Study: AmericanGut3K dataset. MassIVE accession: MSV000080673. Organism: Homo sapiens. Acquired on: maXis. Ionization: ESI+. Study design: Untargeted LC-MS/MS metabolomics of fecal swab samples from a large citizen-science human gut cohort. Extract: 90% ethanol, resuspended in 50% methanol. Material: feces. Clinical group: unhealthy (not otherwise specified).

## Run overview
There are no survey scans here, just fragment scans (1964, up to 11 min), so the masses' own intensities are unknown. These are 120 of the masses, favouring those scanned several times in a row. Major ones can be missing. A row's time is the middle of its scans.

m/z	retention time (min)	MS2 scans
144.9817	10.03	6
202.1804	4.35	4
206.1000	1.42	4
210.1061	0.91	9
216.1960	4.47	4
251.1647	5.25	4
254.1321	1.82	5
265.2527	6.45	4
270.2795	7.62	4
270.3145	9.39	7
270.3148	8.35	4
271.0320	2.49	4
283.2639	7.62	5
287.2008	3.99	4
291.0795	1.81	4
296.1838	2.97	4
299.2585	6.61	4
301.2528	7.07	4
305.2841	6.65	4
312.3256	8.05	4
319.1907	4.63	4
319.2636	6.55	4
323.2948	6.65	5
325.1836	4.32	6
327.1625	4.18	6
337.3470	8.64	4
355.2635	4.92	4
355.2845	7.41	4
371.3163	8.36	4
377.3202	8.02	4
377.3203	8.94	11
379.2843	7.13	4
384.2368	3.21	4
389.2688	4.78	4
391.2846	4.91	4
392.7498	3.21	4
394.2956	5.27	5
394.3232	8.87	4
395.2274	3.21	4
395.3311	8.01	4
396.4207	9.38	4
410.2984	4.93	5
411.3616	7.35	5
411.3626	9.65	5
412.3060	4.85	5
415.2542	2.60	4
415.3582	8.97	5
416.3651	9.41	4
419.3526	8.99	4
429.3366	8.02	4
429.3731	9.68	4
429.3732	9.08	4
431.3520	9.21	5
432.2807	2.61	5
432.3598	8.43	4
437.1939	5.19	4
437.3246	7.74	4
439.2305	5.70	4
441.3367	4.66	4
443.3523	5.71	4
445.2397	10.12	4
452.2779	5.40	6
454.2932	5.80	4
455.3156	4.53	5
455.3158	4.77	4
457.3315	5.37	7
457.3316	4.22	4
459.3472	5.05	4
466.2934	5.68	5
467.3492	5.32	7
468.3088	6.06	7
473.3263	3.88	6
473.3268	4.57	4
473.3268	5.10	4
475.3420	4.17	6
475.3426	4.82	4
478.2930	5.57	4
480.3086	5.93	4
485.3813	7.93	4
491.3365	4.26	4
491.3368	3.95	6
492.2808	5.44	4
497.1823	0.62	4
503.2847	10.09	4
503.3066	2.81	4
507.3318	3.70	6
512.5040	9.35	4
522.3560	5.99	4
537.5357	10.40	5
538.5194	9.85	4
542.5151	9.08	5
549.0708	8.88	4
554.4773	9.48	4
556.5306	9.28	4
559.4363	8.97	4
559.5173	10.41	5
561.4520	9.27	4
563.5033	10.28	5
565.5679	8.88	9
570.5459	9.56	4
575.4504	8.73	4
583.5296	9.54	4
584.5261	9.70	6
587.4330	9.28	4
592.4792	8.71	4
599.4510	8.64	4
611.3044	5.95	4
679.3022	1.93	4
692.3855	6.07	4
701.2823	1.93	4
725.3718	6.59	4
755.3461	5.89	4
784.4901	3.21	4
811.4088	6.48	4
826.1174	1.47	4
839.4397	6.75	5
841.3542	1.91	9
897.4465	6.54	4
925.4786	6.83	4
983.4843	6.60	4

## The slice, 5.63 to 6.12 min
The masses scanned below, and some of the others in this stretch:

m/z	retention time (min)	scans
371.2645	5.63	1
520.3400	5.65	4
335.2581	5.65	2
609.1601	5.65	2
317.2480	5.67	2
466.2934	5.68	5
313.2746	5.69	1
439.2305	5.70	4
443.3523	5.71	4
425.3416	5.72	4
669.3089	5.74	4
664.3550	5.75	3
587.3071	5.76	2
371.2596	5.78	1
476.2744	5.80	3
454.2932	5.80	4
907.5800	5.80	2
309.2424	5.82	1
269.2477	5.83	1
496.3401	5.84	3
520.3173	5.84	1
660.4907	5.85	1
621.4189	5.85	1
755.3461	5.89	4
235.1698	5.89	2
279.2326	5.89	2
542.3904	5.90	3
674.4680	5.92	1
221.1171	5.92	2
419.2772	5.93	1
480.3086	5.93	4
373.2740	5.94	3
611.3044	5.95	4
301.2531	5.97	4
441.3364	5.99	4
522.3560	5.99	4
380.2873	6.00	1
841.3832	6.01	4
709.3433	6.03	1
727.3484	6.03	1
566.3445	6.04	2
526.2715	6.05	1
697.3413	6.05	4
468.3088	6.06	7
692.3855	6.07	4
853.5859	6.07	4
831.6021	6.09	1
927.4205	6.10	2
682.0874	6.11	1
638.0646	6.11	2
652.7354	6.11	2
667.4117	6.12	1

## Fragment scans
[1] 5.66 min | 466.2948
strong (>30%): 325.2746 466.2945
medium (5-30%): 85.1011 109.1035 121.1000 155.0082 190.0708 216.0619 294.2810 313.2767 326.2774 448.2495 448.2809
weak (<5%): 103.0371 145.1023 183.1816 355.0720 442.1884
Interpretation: Fragments are those of a lysophosphatidylethanolamine. Mass fits LPE 17:1, C22H44NO7P, as [M+H]+.
Peaks:
466.2945: C22H45NO7P+ precursor
448.2809: C22H43NO6P+ loss of H2O
325.2746: C20H37O3+
294.2810: C19H36NO+
216.0619: C5H15NO6P+
85.1011: C6H13+

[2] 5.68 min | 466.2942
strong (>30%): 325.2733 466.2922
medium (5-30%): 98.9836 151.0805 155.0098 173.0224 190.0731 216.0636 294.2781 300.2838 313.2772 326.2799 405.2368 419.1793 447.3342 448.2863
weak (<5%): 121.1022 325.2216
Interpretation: Fragments are those of a lysophosphatidylethanolamine. Mass fits LPE 17:1, C22H44NO7P, as [M+H]+. Double-bond position and branching are not determined.
Peaks:
466.2922: C22H45NO7P+ precursor
325.2733: C20H37O3+
294.2781: C19H36NO+
216.0636: C5H15NO6P+
155.0098: C3H8O5P+
121.1022: C9H13+
98.9836: H4O4P+

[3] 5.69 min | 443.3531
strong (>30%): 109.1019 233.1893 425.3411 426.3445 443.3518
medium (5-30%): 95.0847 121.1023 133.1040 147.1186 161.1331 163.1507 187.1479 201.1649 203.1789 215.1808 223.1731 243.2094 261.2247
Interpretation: Composition C29H47O3+; not identified further. (p = 0.94).
Peaks:
443.3518: C29H47O3+ precursor
425.3411: C29H45O2+ loss of H2O
243.2094: C18H27+
233.1893: C16H25O+
203.1789: C15H23+
201.1649: C15H21+
187.1479: C14H19+
161.1331: C12H17+
109.1019: C8H13+
95.0847: C7H11+

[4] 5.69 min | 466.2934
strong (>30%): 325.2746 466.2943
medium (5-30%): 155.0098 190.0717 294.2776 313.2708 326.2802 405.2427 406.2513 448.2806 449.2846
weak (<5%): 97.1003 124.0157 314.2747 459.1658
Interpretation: lysophosphatidylethanolamine; LPE 17:1; C22H44NO7P; [M+H]+.
Peaks:
466.2943: C22H45NO7P+ precursor
448.2806: C22H43NO6P+ loss of H2O
325.2746: C20H37O3+
294.2776: C19H36NO+
155.0098: C3H8O5P+

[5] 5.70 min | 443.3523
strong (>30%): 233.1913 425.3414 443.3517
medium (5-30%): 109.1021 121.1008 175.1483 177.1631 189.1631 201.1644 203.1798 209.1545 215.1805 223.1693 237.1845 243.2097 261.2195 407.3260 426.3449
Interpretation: Composition C29H47O3+; not identified further. (p = 0.99).
Peaks:
443.3517: C29H47O3+ precursor
425.3414: C29H45O2+ loss of H2O
243.2097: C18H27+
237.1845: C15H25O2+
233.1913: C16H25O+
223.1693: C14H23O2+
215.1805: C16H23+
209.1545: C13H21O2+
203.1798: C15H23+
201.1644: C15H21+
189.1631: C14H21+
177.1631: C13H21+
175.1483: C13H19+
121.1008: C9H13+
109.1021: C8H13+

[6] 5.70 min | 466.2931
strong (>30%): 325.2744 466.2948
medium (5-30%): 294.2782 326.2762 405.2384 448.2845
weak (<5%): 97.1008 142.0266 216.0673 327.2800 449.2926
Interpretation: lysophosphatidylethanolamine; LPE 17:1; C22H44NO7P; [M+H]+. The chain is known only by its carbons and double bonds.
Peaks:
466.2948: C22H45NO7P+ precursor
448.2845: C22H43NO6P+ loss of H2O
405.2384: C20H38O6P+ loss of C2H7NO
325.2744: C20H37O3+
294.2782: C19H36NO+

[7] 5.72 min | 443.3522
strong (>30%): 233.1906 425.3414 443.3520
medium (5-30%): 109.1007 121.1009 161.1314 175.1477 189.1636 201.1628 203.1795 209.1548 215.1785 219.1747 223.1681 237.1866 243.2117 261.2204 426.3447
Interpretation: Composition C29H47O3+; not identified further. (p = 0.99).
Peaks:
443.3520: C29H47O3+ precursor
425.3414: C29H45O2+ loss of H2O
261.2204: C18H29O+
243.2117: C18H27+
233.1906: C16H25O+
223.1681: C14H23O2+
219.1747: C15H23O+
215.1785: C16H23+
209.1548: C13H21O2+
203.1795: C15H23+
201.1628: C15H21+
189.1636: C14H21+
175.1477: C13H19+
161.1314: C12H17+
121.1009: C9H13+
109.1007: C8H13+

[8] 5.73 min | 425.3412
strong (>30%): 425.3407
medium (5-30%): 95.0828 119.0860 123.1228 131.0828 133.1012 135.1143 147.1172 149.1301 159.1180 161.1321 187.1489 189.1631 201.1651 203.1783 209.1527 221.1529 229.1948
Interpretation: Ion formula probably C29H45O2+.

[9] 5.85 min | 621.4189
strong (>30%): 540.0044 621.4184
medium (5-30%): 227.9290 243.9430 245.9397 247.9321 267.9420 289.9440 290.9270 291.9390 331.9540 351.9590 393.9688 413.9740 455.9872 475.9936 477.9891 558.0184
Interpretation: Ion formula probably C30H62NaO11+. Another ion of the same compound would help confirm this. Some main peaks are unassigned, so the spectrum may be mixed.

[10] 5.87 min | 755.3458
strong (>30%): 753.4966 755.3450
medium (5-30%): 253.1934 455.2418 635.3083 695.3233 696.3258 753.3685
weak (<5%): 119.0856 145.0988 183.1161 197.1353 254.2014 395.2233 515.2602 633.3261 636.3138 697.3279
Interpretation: Ion formula probably C35H56NaO16+. Another ion of the same compound would help confirm this. (p = 0.70).
Peaks:
755.3450: C35H56NaO16+ precursor
695.3233: C33H52NaO14+ loss of C2H4O2
635.3083: C33H47O12+
515.2602: C27H40NaO8+
455.2418: C25H36NaO6+
395.2233: C25H31O4+
183.1161: C14H15+
119.0856: C9H11+

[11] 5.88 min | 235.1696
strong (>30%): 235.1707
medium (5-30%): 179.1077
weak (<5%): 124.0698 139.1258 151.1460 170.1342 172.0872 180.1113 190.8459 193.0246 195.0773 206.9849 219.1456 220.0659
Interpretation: Likely formula C15H22O2 ([M+H]+, ion C15H23O2+). (p = 0.72).
Peaks:
235.1707: C15H23O2+ precursor
179.1077: C11H15O2+ loss of C4H8

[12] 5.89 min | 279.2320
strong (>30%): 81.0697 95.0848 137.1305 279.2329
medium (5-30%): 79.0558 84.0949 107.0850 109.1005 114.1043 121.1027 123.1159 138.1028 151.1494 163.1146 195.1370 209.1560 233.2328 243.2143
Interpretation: Composition C18H31O2+; not identified further.

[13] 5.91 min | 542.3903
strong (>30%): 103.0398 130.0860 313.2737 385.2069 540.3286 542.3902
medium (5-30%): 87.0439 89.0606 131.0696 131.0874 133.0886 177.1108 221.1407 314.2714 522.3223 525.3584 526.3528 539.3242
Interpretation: Composition C26H56NO10+; not identified further. A better scan would help confirm this. (p = 0.96).
Peaks:
542.3902: C26H56NO10+ precursor
385.2069: C16H33O10+
221.1407: C13H19NO2+•
131.0696: C6H11O3+
103.0398: C4H7O3+
89.0606: C4H9O2+
87.0439: C4H7O2+

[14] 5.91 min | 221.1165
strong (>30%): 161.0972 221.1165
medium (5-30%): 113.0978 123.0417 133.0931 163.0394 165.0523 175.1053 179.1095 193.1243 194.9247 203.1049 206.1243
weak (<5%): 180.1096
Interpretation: Composition C13H17O3+; not identified further. A better scan would help confirm this.

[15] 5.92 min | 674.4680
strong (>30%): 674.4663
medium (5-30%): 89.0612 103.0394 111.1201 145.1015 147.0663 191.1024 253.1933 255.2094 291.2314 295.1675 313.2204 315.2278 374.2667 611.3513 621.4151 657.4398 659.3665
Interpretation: Ion formula probably C32H68NO13+. A better scan would help confirm this.

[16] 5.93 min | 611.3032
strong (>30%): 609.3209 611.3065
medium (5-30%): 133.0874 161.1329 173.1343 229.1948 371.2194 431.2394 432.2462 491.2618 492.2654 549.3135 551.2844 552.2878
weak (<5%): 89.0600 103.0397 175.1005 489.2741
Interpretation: Ion formula probably C29H48NaO12+. A better scan would help confirm this. (p = 0.81).
Peaks:
611.3065: C29H48NaO12+ precursor
432.2462: C23H37NaO6+•
431.2394: C23H36NaO6+
371.2194: C21H32NaO4+
229.1948: C17H25+
161.1329: C12H17+
103.0397: C4H7O3+
89.0600: C4H9O2+

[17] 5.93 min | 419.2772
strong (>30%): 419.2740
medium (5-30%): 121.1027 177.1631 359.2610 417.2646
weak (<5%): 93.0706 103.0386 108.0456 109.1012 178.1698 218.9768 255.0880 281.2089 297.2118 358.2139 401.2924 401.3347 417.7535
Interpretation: Fragments with one fitting formula: 109.1012 C8H13+, 103.0386 C4H7O3+, 93.0706 C7H9+. No formula scored well. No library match.

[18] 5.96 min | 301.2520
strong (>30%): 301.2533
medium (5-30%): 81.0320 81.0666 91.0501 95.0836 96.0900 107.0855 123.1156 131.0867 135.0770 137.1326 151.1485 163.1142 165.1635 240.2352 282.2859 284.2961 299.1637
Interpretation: Composition C21H33O+; not identified further.

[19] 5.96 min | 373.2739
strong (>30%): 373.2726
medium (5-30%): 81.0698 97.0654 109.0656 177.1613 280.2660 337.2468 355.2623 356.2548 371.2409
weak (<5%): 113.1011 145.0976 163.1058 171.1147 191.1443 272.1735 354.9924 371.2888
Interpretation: Composition C24H37O3+; not identified further.

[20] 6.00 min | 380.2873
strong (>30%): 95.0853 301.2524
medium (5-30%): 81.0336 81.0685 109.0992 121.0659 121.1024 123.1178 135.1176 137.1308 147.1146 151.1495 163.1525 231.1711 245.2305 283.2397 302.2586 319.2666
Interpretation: Fragments with one fitting formula: 135.1176 C10H15+, 123.1178 C9H15+, 95.0853 C7H11+. No formula scored well. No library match.

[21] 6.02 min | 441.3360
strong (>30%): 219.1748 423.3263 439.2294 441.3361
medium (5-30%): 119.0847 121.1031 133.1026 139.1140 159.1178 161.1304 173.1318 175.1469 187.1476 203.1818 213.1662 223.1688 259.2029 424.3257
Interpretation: Composition C29H45O3+; not identified further.

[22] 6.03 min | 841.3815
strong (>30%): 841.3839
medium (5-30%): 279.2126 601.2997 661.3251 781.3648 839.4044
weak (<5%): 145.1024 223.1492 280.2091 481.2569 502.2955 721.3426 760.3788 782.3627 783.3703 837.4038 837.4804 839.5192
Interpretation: Ion formula probably C41H54N8NaO10+. A better scan would help confirm this. (p = 0.68).
Peaks:
841.3839: C41H54N8NaO10+ precursor
782.3627: C40H51N6NaO9+•
781.3648: C39H50N8NaO8+ loss of C2H4O2
279.2126: C10H27N6O3+
223.1492: C17H19+

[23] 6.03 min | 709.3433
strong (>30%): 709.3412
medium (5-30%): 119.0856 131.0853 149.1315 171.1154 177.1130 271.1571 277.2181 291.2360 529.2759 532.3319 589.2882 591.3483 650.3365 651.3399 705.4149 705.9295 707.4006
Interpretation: Ion formula probably C34H54NaO14+. A better scan would help confirm this.

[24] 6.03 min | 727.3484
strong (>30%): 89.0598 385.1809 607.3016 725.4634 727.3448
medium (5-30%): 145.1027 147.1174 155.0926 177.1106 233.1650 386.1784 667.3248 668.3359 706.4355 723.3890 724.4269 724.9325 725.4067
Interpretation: Losses from the precursor: C2H4O2 to 667.3248. Fragments with one fitting formula: 147.1174 C11H15+, 89.0598 C4H9O2+. Often a marker: 89.0598 (polyethylene glycol unit); isomers are possible. No formula scored well. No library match.

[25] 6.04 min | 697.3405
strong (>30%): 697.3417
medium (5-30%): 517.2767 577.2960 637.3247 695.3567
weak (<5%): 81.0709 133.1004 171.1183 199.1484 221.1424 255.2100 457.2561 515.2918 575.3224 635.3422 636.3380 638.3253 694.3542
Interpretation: Ion formula probably C33H54NaO14+. A better scan would help confirm this. (p = 0.80).
Peaks:
697.3417: C33H54NaO14+ precursor
637.3247: C33H49O12+
636.3380: C30H52O14+•
635.3422: C32H52NaO11+ loss of CH2O3
577.2960: C29H46NaO10+
517.2767: C27H42NaO8+
457.2561: C25H38NaO6+
255.2100: C19H27+
199.1484: C15H19+
133.1004: C10H13+

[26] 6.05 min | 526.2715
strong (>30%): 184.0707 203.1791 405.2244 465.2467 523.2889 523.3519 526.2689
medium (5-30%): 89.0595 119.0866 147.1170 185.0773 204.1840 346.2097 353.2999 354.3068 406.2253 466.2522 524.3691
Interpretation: Losses from the precursor: C6H12O6 to 346.2097. Fragments with one fitting formula: 147.1170 C11H15+, 89.0595 C4H9O2+. Often a marker: 89.0595 (polyethylene glycol unit); isomers are possible. No formula scored well. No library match.

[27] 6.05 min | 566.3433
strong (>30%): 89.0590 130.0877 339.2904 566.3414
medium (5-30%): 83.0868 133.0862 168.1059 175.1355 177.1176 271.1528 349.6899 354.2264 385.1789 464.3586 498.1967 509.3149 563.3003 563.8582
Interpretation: Fragments with one fitting formula: 133.0862 C6H13O3+, 89.0590 C4H9O2+. Often a marker: 133.0862 (polyethylene glycol unit), 89.0590 (polyethylene glycol unit); isomers are possible. No formula scored well. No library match.

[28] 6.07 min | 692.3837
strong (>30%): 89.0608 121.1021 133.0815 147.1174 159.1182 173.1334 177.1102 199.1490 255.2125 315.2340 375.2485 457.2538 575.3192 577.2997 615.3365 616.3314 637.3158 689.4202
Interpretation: Ion formula probably C33H58NO14+. A better scan would help confirm this.

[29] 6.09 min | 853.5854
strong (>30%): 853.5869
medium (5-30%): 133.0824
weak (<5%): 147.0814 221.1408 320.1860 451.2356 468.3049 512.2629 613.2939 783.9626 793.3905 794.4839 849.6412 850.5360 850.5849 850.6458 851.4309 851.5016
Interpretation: Ion formula probably C42H86NaO15+. Another ion of the same compound would help confirm this.

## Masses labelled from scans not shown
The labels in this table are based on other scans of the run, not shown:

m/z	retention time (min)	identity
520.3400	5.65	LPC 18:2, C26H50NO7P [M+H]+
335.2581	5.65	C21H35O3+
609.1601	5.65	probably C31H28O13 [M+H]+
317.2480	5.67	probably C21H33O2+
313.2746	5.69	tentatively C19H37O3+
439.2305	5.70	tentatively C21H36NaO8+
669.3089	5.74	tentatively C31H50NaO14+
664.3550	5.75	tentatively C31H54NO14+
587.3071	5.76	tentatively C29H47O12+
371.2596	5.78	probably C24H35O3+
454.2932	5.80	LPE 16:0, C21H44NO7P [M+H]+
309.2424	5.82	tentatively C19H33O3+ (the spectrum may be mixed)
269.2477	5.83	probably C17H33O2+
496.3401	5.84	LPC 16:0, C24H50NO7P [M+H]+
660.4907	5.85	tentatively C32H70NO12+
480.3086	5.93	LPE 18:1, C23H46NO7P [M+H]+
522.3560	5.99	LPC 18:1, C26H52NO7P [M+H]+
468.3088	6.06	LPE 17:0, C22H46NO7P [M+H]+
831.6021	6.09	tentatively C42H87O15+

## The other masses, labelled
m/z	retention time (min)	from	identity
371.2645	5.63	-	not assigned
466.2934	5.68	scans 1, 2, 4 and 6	LPE 17:1, C22H44NO7P [M+H]+
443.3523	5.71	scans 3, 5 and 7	C29H47O3+
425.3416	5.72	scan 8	tentatively C29H45O2+
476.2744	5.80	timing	probably [M+Na]+ of the molecule that gives 454.2932 (LPE 16:0)
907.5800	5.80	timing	probably [2M+H]+ of the molecule that gives 454.2932 (LPE 16:0)
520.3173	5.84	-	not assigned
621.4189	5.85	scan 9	tentatively C30H62NaO11+ (the spectrum may be mixed)
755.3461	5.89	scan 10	tentatively C35H56NaO16+
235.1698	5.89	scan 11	probably C15H22O2 [M+H]+
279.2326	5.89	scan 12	probably C18H31O2+
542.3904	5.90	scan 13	probably C26H56NO10+
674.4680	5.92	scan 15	tentatively C32H68NO13+
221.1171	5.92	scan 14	probably C13H17O3+
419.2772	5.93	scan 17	not assigned
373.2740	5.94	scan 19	probably C24H37O3+
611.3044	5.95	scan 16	tentatively C29H48NaO12+
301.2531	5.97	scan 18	probably C21H33O+
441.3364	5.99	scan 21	probably C29H45O3+
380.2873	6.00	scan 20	not assigned
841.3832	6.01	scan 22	tentatively C41H54N8NaO10+
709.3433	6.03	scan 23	tentatively C34H54NaO14+
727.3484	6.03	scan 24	not assigned
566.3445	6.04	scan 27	not assigned
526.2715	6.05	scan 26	not assigned
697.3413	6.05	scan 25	tentatively C33H54NaO14+
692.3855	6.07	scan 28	tentatively C33H58NO14+
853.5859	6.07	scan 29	tentatively C42H86NaO15+
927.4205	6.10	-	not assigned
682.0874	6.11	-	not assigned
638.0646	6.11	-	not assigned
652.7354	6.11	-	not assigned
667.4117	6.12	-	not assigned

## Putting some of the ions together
- At 5.80 min, 3 masses probably come from one molecule, LPE 16:0 (C21H44NO7P): 454.2932 [M+H]+, 476.2744 [M+Na]+ and 907.5800 [2M+H]+.